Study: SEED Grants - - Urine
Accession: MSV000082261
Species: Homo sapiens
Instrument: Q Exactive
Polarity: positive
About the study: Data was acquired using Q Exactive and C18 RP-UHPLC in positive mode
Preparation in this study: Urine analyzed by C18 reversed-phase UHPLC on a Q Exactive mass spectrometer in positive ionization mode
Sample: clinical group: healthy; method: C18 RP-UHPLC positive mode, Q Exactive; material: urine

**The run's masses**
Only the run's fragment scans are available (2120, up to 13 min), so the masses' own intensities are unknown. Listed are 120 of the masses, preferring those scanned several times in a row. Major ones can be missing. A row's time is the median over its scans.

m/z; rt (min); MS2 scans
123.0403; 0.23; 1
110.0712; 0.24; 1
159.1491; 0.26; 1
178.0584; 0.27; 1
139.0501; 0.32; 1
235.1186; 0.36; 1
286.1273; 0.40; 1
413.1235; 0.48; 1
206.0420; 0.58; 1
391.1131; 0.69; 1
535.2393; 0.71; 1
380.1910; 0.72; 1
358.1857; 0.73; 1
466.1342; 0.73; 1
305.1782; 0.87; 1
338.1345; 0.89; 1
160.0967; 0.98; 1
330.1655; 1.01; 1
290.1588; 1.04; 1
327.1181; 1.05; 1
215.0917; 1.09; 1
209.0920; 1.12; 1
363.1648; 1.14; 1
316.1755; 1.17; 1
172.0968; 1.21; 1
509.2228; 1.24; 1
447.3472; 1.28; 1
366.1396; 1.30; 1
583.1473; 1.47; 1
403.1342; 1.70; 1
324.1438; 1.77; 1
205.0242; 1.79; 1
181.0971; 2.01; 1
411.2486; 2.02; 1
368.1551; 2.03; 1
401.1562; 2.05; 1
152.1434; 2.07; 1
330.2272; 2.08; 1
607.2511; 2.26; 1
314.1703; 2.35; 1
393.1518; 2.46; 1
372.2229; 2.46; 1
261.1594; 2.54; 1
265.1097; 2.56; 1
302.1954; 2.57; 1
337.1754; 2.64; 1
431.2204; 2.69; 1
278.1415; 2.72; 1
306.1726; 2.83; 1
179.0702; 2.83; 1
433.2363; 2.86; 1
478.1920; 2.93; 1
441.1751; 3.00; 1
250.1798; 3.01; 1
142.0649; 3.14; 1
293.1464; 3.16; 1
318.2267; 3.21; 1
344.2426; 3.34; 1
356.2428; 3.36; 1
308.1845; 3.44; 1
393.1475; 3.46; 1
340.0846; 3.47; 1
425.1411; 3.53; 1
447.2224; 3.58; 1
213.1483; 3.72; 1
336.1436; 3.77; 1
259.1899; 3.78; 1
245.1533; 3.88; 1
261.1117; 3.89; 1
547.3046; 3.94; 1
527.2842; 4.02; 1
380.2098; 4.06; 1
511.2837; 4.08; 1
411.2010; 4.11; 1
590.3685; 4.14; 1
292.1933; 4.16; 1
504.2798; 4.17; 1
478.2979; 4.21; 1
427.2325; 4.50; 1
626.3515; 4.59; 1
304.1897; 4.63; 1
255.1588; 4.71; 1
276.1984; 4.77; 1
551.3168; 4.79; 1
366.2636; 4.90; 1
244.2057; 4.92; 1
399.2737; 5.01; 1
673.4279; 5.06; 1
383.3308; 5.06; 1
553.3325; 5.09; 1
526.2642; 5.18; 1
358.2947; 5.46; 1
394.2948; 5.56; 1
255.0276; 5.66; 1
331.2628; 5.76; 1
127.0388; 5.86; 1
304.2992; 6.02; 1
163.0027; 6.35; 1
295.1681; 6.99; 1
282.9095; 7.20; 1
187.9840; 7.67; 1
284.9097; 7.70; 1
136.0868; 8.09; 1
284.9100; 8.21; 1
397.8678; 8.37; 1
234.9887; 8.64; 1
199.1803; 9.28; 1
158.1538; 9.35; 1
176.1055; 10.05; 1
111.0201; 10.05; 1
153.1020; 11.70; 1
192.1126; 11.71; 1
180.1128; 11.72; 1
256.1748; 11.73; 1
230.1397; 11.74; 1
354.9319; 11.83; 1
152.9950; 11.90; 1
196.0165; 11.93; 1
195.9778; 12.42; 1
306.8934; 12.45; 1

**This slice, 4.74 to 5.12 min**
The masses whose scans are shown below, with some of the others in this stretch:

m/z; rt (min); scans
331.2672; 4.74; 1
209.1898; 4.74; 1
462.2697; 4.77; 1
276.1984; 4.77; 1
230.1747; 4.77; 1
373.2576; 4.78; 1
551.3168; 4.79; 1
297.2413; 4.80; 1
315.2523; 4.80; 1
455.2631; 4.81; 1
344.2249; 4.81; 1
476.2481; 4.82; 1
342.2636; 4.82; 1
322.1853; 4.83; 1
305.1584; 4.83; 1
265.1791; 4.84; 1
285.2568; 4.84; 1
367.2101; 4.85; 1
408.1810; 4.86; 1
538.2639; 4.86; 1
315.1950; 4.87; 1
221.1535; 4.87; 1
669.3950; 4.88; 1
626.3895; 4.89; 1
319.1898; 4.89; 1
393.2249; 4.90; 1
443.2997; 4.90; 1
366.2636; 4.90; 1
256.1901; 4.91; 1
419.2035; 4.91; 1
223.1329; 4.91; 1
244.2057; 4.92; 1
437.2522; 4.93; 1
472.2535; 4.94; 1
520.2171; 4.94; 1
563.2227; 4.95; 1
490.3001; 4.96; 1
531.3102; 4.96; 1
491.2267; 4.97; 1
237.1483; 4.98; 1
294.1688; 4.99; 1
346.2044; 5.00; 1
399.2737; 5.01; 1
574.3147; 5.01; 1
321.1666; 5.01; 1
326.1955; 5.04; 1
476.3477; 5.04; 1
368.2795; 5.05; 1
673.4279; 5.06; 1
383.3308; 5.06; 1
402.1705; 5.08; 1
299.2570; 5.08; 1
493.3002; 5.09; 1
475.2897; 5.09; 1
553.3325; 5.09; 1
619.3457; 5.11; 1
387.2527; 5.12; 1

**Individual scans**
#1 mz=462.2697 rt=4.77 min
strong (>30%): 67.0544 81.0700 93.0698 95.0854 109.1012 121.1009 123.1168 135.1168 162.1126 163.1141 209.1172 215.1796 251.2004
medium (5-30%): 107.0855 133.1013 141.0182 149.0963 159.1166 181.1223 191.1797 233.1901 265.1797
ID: Ion formula C22H40NO9+; adduct and structure open.
Peaks: 67.0544 C5H7+; 81.0700 C6H9+; 93.0698 C7H9+; 95.0854 C7H11+; 107.0855 C8H11+; 109.1012 C8H13+; 121.1009 C9H13+; 123.1168 C9H15+; 133.1013 C10H13+; 135.1168 C10H15+; 141.0182 C6H5O4+; 149.0963 C10H13O+; 159.1166 C12H15+; 162.1126 C7H16NO3+; 181.1223 C11H17O2+; 191.1797 C14H23+; 209.1172 C12H17O3+; 215.1796 C16H23+; 233.1901 C16H25O+; 251.2004 C16H27O2+; 265.1797 C16H25O3+

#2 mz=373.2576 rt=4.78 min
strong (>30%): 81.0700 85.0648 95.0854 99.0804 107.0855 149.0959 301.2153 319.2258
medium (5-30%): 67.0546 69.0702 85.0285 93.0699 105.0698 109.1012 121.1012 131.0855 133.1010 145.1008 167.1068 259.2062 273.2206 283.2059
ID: Likely formula C20H36O6 ([M+H]+, ion C20H37O6+).
Peaks: 67.0546 C5H7+; 69.0702 C5H9+; 81.0700 C6H9+; 85.0285 C4H5O2+; 85.0648 C5H9O+; 93.0699 C7H9+; 95.0854 C7H11+; 99.0804 C6H11O+; 105.0698 C8H9+; 107.0855 C8H11+; 109.1012 C8H13+; 121.1012 C9H13+; 131.0855 C10H11+; 133.1010 C10H13+; 145.1008 C11H13+; 149.0959 C10H13O+; 167.1068 C10H15O2+; 259.2062 C18H27O+; 273.2206 C19H29O+; 283.2059 C20H27O+; 301.2153 C20H29O2+; 319.2258 C20H31O3+ loss of 3 H2O

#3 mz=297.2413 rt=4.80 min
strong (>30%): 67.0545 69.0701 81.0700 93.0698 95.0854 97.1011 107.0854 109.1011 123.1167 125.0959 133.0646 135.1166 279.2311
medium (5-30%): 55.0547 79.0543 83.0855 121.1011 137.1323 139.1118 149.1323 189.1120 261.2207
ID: Ion formula C18H33O3+; adduct and structure open.
Peaks: 55.0547 C4H7+; 67.0545 C5H7+; 69.0701 C5H9+; 79.0543 C6H7+; 81.0700 C6H9+; 83.0855 C6H11+; 93.0698 C7H9+; 95.0854 C7H11+; 97.1011 C7H13+; 107.0854 C8H11+; 109.1011 C8H13+; 121.1011 C9H13+; 123.1167 C9H15+; 125.0959 C8H13O+; 133.0646 C9H9O+; 135.1166 C10H15+; 137.1323 C10H17+; 139.1118 C9H15O+; 149.1323 C11H17+; 261.2207 C18H29O+ loss of 2 H2O; 279.2311 C18H31O2+ loss of H2O

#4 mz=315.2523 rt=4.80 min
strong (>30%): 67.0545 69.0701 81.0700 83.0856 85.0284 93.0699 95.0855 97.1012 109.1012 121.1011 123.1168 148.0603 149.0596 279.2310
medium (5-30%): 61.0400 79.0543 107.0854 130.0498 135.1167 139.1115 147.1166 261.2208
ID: A weak lead: FA 18:1;O2, C18H34O4, [M+H]+.
Peaks: 67.0545 C5H7+; 69.0701 C5H9+; 79.0543 C6H7+; 81.0700 C6H9+; 83.0856 C6H11+; 85.0284 C4H5O2+; 93.0699 C7H9+; 95.0855 C7H11+; 97.1012 C7H13+; 107.0854 C8H11+; 109.1012 C8H13+; 121.1011 C9H13+; 123.1168 C9H15+; 135.1167 C10H15+; 139.1115 C9H15O+; 147.1166 C11H15+; 261.2208 C18H29O+ loss of 3 H2O; 279.2310 C18H31O2+ loss of 2 H2O

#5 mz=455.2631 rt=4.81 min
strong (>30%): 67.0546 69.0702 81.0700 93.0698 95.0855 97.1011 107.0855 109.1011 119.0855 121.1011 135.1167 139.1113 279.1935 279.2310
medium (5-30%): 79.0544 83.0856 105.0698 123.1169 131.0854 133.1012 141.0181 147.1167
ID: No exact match. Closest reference: FA 18:2;O3 ([M+H-2H2O]+ 293.2111), shifted by +162.0528 (+C6H10O5). Ion formula C24H39O8+. The formula is firmer than the structure.
Peaks: 67.0546 C5H7+; 69.0702 C5H9+; 79.0544 C6H7+; 81.0700 C6H9+; 83.0856 C6H11+; 93.0698 C7H9+; 95.0855 C7H11+; 97.1011 C7H13+; 105.0698 C8H9+; 107.0855 C8H11+; 109.1011 C8H13+; 119.0855 C9H11+; 121.1011 C9H13+; 123.1169 C9H15+; 131.0854 C10H11+; 133.1012 C10H13+; 135.1167 C10H15+; 147.1167 C11H15+

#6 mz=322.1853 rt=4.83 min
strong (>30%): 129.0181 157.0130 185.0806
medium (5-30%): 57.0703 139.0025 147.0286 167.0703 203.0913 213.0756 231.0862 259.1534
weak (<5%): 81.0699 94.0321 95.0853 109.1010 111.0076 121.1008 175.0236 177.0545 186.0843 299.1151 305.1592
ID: [M+NH4]+ of C14H24O7; a weak lead is 1,3-Dibutyl citrate, CCCCOC(=O)CC(O)(CC(=O)OCCCC)C(=O)O or something close to it.
Peaks: 57.0703 C4H9+; 129.0181 C5H5O4+; 147.0286 C5H7O5+; 157.0130 C6H5O5+; 167.0703 C9H11O3+; 203.0913 C9H15O5+; 259.1534 C13H23O5+ loss of CH5NO2
Chance of each structure for C14H24O7 [M+NH4]+: 1,3-Dibutyl citrate, CCCCOC(=O)CC(O)(CC(=O)OCCCC)C(=O)O: 28%; 5-butoxy-3-butoxycarbonyl-3-hydroxy-5-oxopentanoic acid, CCCCOC(=O)CC(O)(CC(=O)O)C(=O)OCCCC: 9%; something else: 63%

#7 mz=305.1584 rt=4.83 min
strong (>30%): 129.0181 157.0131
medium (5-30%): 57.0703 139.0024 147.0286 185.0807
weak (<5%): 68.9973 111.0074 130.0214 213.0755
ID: Elutes with scan 6, and together they fit one molecule, C14H24O7, as [M+NH4]+ there and [M+H]+ here. From this scan alone: [M+H]+ of C14H24O7; a weak lead is 5-butoxy-3-butoxycarbonyl-3-hydroxy-5-oxopentanoic acid, CCCCOC(=O)CC(O)(CC(=O)O)C(=O)OCCCC or something close to it.
Peaks: 57.0703 C4H9+; 129.0181 C5H5O4+; 147.0286 C5H7O5+; 157.0131 C6H5O5+; 185.0807 C9H13O4+
Chance of each structure for C14H24O7 [M+H]+: 5-butoxy-3-butoxycarbonyl-3-hydroxy-5-oxopentanoic acid, CCCCOC(=O)CC(O)(CC(=O)O)C(=O)OCCCC: 36%; 1,3-Dibutyl citrate, CCCCOC(=O)CC(O)(CC(=O)OCCCC)C(=O)O: 22%; CCCCOC(=O)CC(O)(CC(=O)OCC)C(=O)OCC: 3%; something else: 39%

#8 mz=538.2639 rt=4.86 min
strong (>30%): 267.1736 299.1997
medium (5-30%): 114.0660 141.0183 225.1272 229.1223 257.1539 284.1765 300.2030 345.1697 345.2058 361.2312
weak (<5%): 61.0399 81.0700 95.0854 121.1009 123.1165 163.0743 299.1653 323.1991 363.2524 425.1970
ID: Likely formula C27H36O10 ([M+NH4]+, ion C27H40NO10+).
Peaks: 141.0183 C6H5O4+; 225.1272 C16H17O+; 229.1223 C15H17O2+; 257.1539 C17H21O2+; 267.1736 C19H23O+; 299.1997 C20H27O2+; 345.1697 C20H25O5+; 345.2058 C21H29O4+

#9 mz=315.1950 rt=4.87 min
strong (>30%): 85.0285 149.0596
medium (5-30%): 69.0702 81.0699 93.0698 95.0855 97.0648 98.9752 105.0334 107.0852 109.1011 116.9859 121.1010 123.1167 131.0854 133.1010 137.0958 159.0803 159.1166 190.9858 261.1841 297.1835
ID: Ion formula C20H27O3+; adduct and structure open.
Peaks: 69.0702 C5H9+; 81.0699 C6H9+; 85.0285 C4H5O2+; 93.0698 C7H9+; 95.0855 C7H11+; 97.0648 C6H9O+; 105.0334 C7H5O+; 107.0852 C8H11+; 109.1011 C8H13+; 121.1010 C9H13+; 123.1167 C9H15+; 131.0854 C10H11+; 133.1010 C10H13+; 137.0958 C9H13O+; 149.0596 C9H9O2+; 159.0803 C11H11O+; 159.1166 C12H15+; 261.1841 C17H25O2+ loss of C3H2O; 297.1835 C20H25O2+ loss of H2O

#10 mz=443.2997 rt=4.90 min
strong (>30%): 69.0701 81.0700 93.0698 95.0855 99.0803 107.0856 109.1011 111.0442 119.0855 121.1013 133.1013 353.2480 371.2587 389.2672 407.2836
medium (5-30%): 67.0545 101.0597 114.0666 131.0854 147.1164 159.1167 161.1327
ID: Formula only (level 4): C24H42O7, [M+H]+.
Peaks: 67.0545 C5H7+; 69.0701 C5H9+; 81.0700 C6H9+; 93.0698 C7H9+; 95.0855 C7H11+; 99.0803 C6H11O+; 101.0597 C5H9O2+; 107.0856 C8H11+; 109.1011 C8H13+; 111.0442 C6H7O2+; 119.0855 C9H11+; 121.1013 C9H13+; 131.0854 C10H11+; 133.1013 C10H13+; 147.1164 C11H15+; 159.1167 C12H15+; 161.1327 C12H17+; 353.2480 C24H33O2+; 371.2587 C24H35O3+; 389.2672 C24H37O4+ loss of 3 H2O

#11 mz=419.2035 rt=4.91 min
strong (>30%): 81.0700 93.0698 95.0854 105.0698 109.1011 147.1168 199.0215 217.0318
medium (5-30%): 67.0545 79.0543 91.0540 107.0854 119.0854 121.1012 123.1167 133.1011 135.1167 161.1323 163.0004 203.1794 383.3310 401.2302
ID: Likely formula C21H32O7 ([M+Na]+, ion C21H32NaO7+).
Peaks: 67.0545 C5H7+; 79.0543 C6H7+; 81.0700 C6H9+; 91.0540 C7H7+; 93.0698 C7H9+; 95.0854 C7H11+; 105.0698 C8H9+; 107.0854 C8H11+; 109.1011 C8H13+; 119.0854 C9H11+; 121.1012 C9H13+; 123.1167 C9H15+; 133.1011 C10H13+; 135.1167 C10H15+; 147.1168 C11H15+; 161.1323 C12H17+; 163.0004 C6H4NaO4+; 199.0215 C6H8NaO6+; 203.1794 C15H23+; 217.0318 C6H10NaO7+

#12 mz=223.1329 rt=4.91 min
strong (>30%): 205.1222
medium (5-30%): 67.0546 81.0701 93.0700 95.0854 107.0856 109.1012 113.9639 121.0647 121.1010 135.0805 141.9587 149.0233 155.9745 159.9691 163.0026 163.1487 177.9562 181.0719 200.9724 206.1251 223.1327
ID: Ion formula C13H19O3+; adduct and structure open.
Peaks: 67.0546 C5H7+; 81.0701 C6H9+; 93.0700 C7H9+; 95.0854 C7H11+; 107.0856 C8H11+; 109.1012 C8H13+; 121.0647 C8H9O+; 121.1010 C9H13+; 135.0805 C9H11O+ loss of C4H8O2; 205.1222 C13H17O2+ loss of H2O; 223.1327 precursor

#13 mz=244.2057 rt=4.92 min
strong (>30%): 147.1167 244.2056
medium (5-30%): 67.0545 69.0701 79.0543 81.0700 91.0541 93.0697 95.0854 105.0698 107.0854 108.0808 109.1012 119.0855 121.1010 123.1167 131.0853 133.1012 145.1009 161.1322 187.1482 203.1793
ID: Ion formula C17H26N+; adduct and structure open.
Peaks: 67.0545 C5H7+; 69.0701 C5H9+; 79.0543 C6H7+; 81.0700 C6H9+; 91.0541 C7H7+; 93.0697 C7H9+; 95.0854 C7H11+; 105.0698 C8H9+; 107.0854 C8H11+; 108.0808 C7H10N+; 109.1012 C8H13+; 119.0855 C9H11+; 121.1010 C9H13+; 123.1167 C9H15+; 131.0853 C10H11+; 133.1012 C10H13+; 145.1009 C11H13+ loss of C6H13N; 147.1167 C11H15+ loss of C6H11N; 161.1322 C12H17+ loss of C5H9N; 187.1482 C14H19+ loss of C3H7N; 203.1793 C15H23+ loss of C2H3N; 244.2056 precursor

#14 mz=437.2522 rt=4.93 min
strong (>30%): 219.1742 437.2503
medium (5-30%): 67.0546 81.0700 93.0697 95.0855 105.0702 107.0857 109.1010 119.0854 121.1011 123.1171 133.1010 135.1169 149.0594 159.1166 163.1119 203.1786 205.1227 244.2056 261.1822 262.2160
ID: Small ions: 163.1119 C11H15O+, 159.1166 C12H15+, 135.1169 C10H15+, 133.1010 C10H13+, 123.1171 C9H15+, 121.1011 C9H13+, 119.0854 C9H11+, 109.1010 C8H13+, 107.0857 C8H11+, 105.0702 C8H9+, 95.0855 C7H11+, 93.0697 C7H9+, 81.0700 C6H9+, 67.0546 C5H7+.

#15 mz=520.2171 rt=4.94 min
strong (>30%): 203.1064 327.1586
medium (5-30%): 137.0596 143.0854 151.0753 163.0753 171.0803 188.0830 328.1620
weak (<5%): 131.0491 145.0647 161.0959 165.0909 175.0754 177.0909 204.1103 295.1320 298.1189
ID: Likely formula C26H30O10 ([M+NH4]+, ion C26H34NO10+).
Peaks: 131.0491 C9H7O+; 137.0596 C8H9O2+; 143.0854 C11H11+; 151.0753 C9H11O2+; 163.0753 C10H11O2+; 171.0803 C12H11O+; 177.0909 C11H13O2+; 188.0830 C12H12O2+•; 203.1064 C13H15O2+; 327.1586 C20H23O4+

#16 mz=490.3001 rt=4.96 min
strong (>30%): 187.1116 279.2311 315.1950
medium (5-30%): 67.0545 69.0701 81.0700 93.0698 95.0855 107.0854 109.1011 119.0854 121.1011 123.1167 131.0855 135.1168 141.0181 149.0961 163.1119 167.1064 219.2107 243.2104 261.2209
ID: Likely formula C24H40O9 ([M+NH4]+, ion C24H44NO9+).
Peaks: 67.0545 C5H7+; 69.0701 C5H9+; 81.0700 C6H9+; 93.0698 C7H9+; 95.0855 C7H11+; 107.0854 C8H11+; 109.1011 C8H13+; 119.0854 C9H11+; 121.1011 C9H13+; 123.1167 C9H15+; 131.0855 C10H11+; 135.1168 C10H15+; 141.0181 C6H5O4+; 149.0961 C10H13O+; 163.1119 C11H15O+; 167.1064 C10H15O2+; 187.1116 C13H15O+; 219.2107 C16H27+; 243.2104 C18H27+; 261.2209 C18H29O+; 279.2311 C18H31O2+

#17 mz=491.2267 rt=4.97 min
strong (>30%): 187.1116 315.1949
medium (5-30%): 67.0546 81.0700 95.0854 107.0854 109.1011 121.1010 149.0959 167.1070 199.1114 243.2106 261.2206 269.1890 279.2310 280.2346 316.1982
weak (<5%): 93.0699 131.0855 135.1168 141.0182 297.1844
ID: Likely formula C26H34O9 ([M+H]+, ion C26H35O9+).
Peaks: 67.0546 C5H7+; 81.0700 C6H9+; 93.0699 C7H9+; 95.0854 C7H11+; 107.0854 C8H11+; 109.1011 C8H13+; 121.1010 C9H13+; 131.0855 C10H11+; 135.1168 C10H15+; 141.0182 C6H5O4+; 149.0959 C10H13O+; 167.1070 C10H15O2+; 187.1116 C13H15O+; 199.1114 C14H15O+; 243.2106 C18H27+; 261.2206 C18H29O+; 269.1890 C19H25O+; 279.2310 C18H31O2+; 297.1844 C20H25O2+; 315.1949 C20H27O3+
Chance of each structure for C26H34O9 [M+H]+: CC(C)c1ccc2c(c1)C(=O)CC1C(C)(C(=O)OC3OC(C(=O)O)C(O)C(O)C3O)CCCC21C (in silico): 19%; something else: 81%

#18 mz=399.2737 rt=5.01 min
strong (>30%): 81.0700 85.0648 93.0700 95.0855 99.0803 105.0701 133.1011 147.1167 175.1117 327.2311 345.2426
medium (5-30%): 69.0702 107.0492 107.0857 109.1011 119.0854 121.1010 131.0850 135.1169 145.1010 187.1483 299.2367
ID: Likely formula C22H38O6 ([M+H]+, ion C22H39O6+).
Peaks: 69.0702 C5H9+; 81.0700 C6H9+; 85.0648 C5H9O+; 93.0700 C7H9+; 95.0855 C7H11+; 99.0803 C6H11O+; 105.0701 C8H9+; 107.0492 C7H7O+; 107.0857 C8H11+; 109.1011 C8H13+; 119.0854 C9H11+; 121.1010 C9H13+; 131.0850 C10H11+; 133.1011 C10H13+; 135.1169 C10H15+; 145.1010 C11H13+; 147.1167 C11H15+; 175.1117 C12H15O+; 187.1483 C14H19+; 299.2367 C21H31O+; 327.2311 C22H31O2+; 345.2426 C22H33O3+ loss of 3 H2O

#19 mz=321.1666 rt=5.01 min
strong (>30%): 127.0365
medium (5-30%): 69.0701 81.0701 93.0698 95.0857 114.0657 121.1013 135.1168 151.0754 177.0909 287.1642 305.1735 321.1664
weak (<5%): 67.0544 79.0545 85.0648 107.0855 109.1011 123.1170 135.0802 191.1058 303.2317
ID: Tentative composition C16H26NaO5+. This ion alone may not settle the call.
Peaks: 69.0701 C5H9+; 79.0545 C6H7+; 81.0701 C6H9+; 93.0698 C7H9+; 95.0857 C7H11+; 107.0855 C8H11+; 109.1011 C8H13+; 121.1013 C9H13+; 127.0365 C4H8NaO3+; 135.1168 C10H15+; 151.0754 C9H11O2+; 177.0909 C11H13O2+; 321.1664 precursor

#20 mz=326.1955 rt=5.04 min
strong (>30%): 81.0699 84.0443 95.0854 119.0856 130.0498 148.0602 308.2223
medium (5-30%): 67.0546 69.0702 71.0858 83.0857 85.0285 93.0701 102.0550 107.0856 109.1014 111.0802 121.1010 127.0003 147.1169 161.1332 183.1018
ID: Likely formula C17H27NO5 ([M+H]+, ion C17H28NO5+). Class: Carboxylic acids and derivatives.
Peaks: 67.0546 C5H7+; 69.0702 C5H9+; 71.0858 C5H11+; 81.0699 C6H9+; 83.0857 C6H11+; 84.0443 C4H6NO+; 85.0285 C4H5O2+; 93.0701 C7H9+; 95.0854 C7H11+; 102.0550 C4H8NO2+; 107.0856 C8H11+; 109.1014 C8H13+; 111.0802 C7H11O+; 119.0856 C9H11+; 121.1010 C9H13+; 130.0498 C5H8NO3+; 147.1169 C11H15+; 148.0602 C5H10NO4+; 161.1332 C12H17+; 183.1018 C10H15O3+

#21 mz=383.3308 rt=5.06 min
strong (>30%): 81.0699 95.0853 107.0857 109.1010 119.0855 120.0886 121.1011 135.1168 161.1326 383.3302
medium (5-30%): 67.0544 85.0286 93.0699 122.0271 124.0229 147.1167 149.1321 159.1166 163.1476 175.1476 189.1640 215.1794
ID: Ion formula C27H43O+; adduct and structure open.
Peaks: 67.0544 C5H7+; 81.0699 C6H9+; 93.0699 C7H9+; 95.0853 C7H11+; 107.0857 C8H11+; 109.1010 C8H13+; 119.0855 C9H11+; 121.1011 C9H13+; 135.1168 C10H15+; 147.1167 C11H15+; 149.1321 C11H17+; 159.1166 C12H15+; 161.1326 C12H17+; 163.1476 C12H19+; 175.1476 C13H19+; 189.1640 C14H21+; 215.1794 C16H23+; 383.3302 precursor

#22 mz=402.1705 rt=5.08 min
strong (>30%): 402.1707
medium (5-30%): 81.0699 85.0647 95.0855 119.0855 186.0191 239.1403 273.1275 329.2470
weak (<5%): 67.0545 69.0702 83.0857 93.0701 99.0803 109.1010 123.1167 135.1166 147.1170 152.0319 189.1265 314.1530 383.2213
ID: Likely formula C20H29NO4S ([M+Na]+, ion C20H29NNaO4S+). A better scan would help confirm this.
Peaks: 67.0545 C5H7+; 69.0702 C5H9+; 81.0699 C6H9+; 83.0857 C6H11+; 85.0647 C5H9O+; 93.0701 C7H9+; 95.0855 C7H11+; 99.0803 C6H11O+; 109.1010 C8H13+; 119.0855 C9H11+; 123.1167 C9H15+; 135.1166 C10H15+; 147.1170 C11H15+; 152.0319 C5H7NNaO3+; 189.1265 C13H17O+; 239.1403 C15H20NaO+; 273.1275 C15H22NaOS+; 402.1707 precursor

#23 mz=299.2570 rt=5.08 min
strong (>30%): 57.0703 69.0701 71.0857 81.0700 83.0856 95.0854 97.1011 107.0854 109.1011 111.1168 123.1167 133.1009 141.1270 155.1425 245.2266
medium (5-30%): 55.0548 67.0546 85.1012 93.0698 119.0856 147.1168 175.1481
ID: Ion formula C18H35O3+; adduct and structure open.
Peaks: 55.0548 C4H7+; 57.0703 C4H9+; 67.0546 C5H7+; 69.0701 C5H9+; 71.0857 C5H11+; 81.0700 C6H9+; 83.0856 C6H11+; 85.1012 C6H13+; 93.0698 C7H9+; 95.0854 C7H11+; 97.1011 C7H13+; 107.0854 C8H11+; 109.1011 C8H13+; 111.1168 C8H15+; 119.0856 C9H11+; 123.1167 C9H15+; 133.1009 C10H13+; 141.1270 C9H17O+; 147.1168 C11H15+; 155.1425 C10H19O+; 245.2266 C18H29+ loss of 3 H2O

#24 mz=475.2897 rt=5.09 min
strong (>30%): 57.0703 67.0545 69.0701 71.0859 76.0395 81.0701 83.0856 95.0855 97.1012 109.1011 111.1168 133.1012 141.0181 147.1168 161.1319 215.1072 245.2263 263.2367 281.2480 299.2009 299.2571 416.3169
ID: Ion formula C24H43O9+; adduct and structure open.
Peaks: 57.0703 C4H9+; 67.0545 C5H7+; 69.0701 C5H9+; 71.0859 C5H11+; 81.0701 C6H9+; 83.0856 C6H11+; 95.0855 C7H11+; 97.1012 C7H13+; 109.1011 C8H13+; 111.1168 C8H15+; 133.1012 C10H13+; 141.0181 C6H5O4+; 147.1168 C11H15+; 161.1319 C12H17+; 215.1072 C14H15O2+; 245.2263 C18H29+; 263.2367 C18H31O+; 281.2480 C18H33O2+; 299.2571 C18H35O3+

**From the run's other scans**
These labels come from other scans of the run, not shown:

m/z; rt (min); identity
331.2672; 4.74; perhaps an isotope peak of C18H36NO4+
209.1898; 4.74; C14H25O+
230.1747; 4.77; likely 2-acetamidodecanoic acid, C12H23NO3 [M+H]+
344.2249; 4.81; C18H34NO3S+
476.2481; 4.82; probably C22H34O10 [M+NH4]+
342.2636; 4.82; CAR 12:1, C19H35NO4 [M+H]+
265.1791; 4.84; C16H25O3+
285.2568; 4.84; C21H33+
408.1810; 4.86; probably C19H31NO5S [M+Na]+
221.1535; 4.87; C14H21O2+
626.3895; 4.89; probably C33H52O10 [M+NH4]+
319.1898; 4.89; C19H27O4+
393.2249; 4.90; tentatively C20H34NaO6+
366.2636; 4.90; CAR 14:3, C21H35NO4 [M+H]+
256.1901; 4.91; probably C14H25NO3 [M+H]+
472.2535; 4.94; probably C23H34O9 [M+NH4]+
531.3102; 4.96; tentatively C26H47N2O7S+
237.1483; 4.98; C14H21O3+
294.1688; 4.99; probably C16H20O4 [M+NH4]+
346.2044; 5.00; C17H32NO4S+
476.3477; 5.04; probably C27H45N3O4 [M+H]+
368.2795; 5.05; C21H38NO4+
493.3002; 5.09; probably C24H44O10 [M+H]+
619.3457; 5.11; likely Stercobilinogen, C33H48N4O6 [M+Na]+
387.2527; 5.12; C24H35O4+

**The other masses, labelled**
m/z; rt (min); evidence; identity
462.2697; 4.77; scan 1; C22H40NO9+
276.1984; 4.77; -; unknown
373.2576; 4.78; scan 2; probably C20H36O6 [M+H]+
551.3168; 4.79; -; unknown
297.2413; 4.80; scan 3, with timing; probably [M+H-H2O]+ of the molecule that gives 315.2523 (tentatively FA 18:1;O2)
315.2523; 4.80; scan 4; tentatively FA 18:1;O2, C18H34O4 [M+H]+
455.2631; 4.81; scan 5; C24H39O8+
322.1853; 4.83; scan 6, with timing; tentatively 1,3-Dibutyl citrate or an isomer, C14H24O7 [M+NH4]+, usually a lab contaminant, though it may just be [M+NH4]+ of the molecule that gives 305.1584 (C14H24O7)
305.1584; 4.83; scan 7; tentatively 5-butoxy-3-butoxycarbonyl-3-hydroxy-5-oxopentanoic acid or an isomer, C14H24O7 [M+H]+
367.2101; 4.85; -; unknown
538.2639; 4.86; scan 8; probably C27H36O10 [M+NH4]+
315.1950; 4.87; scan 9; C20H27O3+
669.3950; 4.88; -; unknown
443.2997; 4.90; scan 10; probably C24H42O7 [M+H]+
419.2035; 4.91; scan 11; probably C21H32O7 [M+Na]+
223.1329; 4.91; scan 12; C13H19O3+
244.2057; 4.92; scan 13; C17H26N+
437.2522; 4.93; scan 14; unknown
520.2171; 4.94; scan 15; probably C26H30O10 [M+NH4]+
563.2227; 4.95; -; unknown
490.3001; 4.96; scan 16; probably C24H40O9 [M+NH4]+
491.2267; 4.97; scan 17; probably C26H34O9 [M+H]+
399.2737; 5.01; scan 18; probably C22H38O6 [M+H]+
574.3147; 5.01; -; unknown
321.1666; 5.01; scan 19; tentatively C16H26NaO5+
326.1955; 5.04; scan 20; probably C17H27NO5 [M+H]+
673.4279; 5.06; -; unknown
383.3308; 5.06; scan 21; C27H43O+
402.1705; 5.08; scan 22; probably C20H29NO4S [M+Na]+
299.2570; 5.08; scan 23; C18H35O3+
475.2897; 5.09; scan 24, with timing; probably [M+H-H2O]+ of the molecule that gives 493.3002 (C24H44O10)
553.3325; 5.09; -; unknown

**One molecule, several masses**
- At 4.80 min, 2 masses probably come from one molecule, tentatively FA 18:1;O2 (C18H34O4): 315.2523 [M+H]+ and 297.2413 [M+H-H2O]+.
- At 5.09 min, 2 masses probably come from one molecule, C24H44O10: 493.3002 [M+H]+ and 475.2897 [M+H-H2O]+.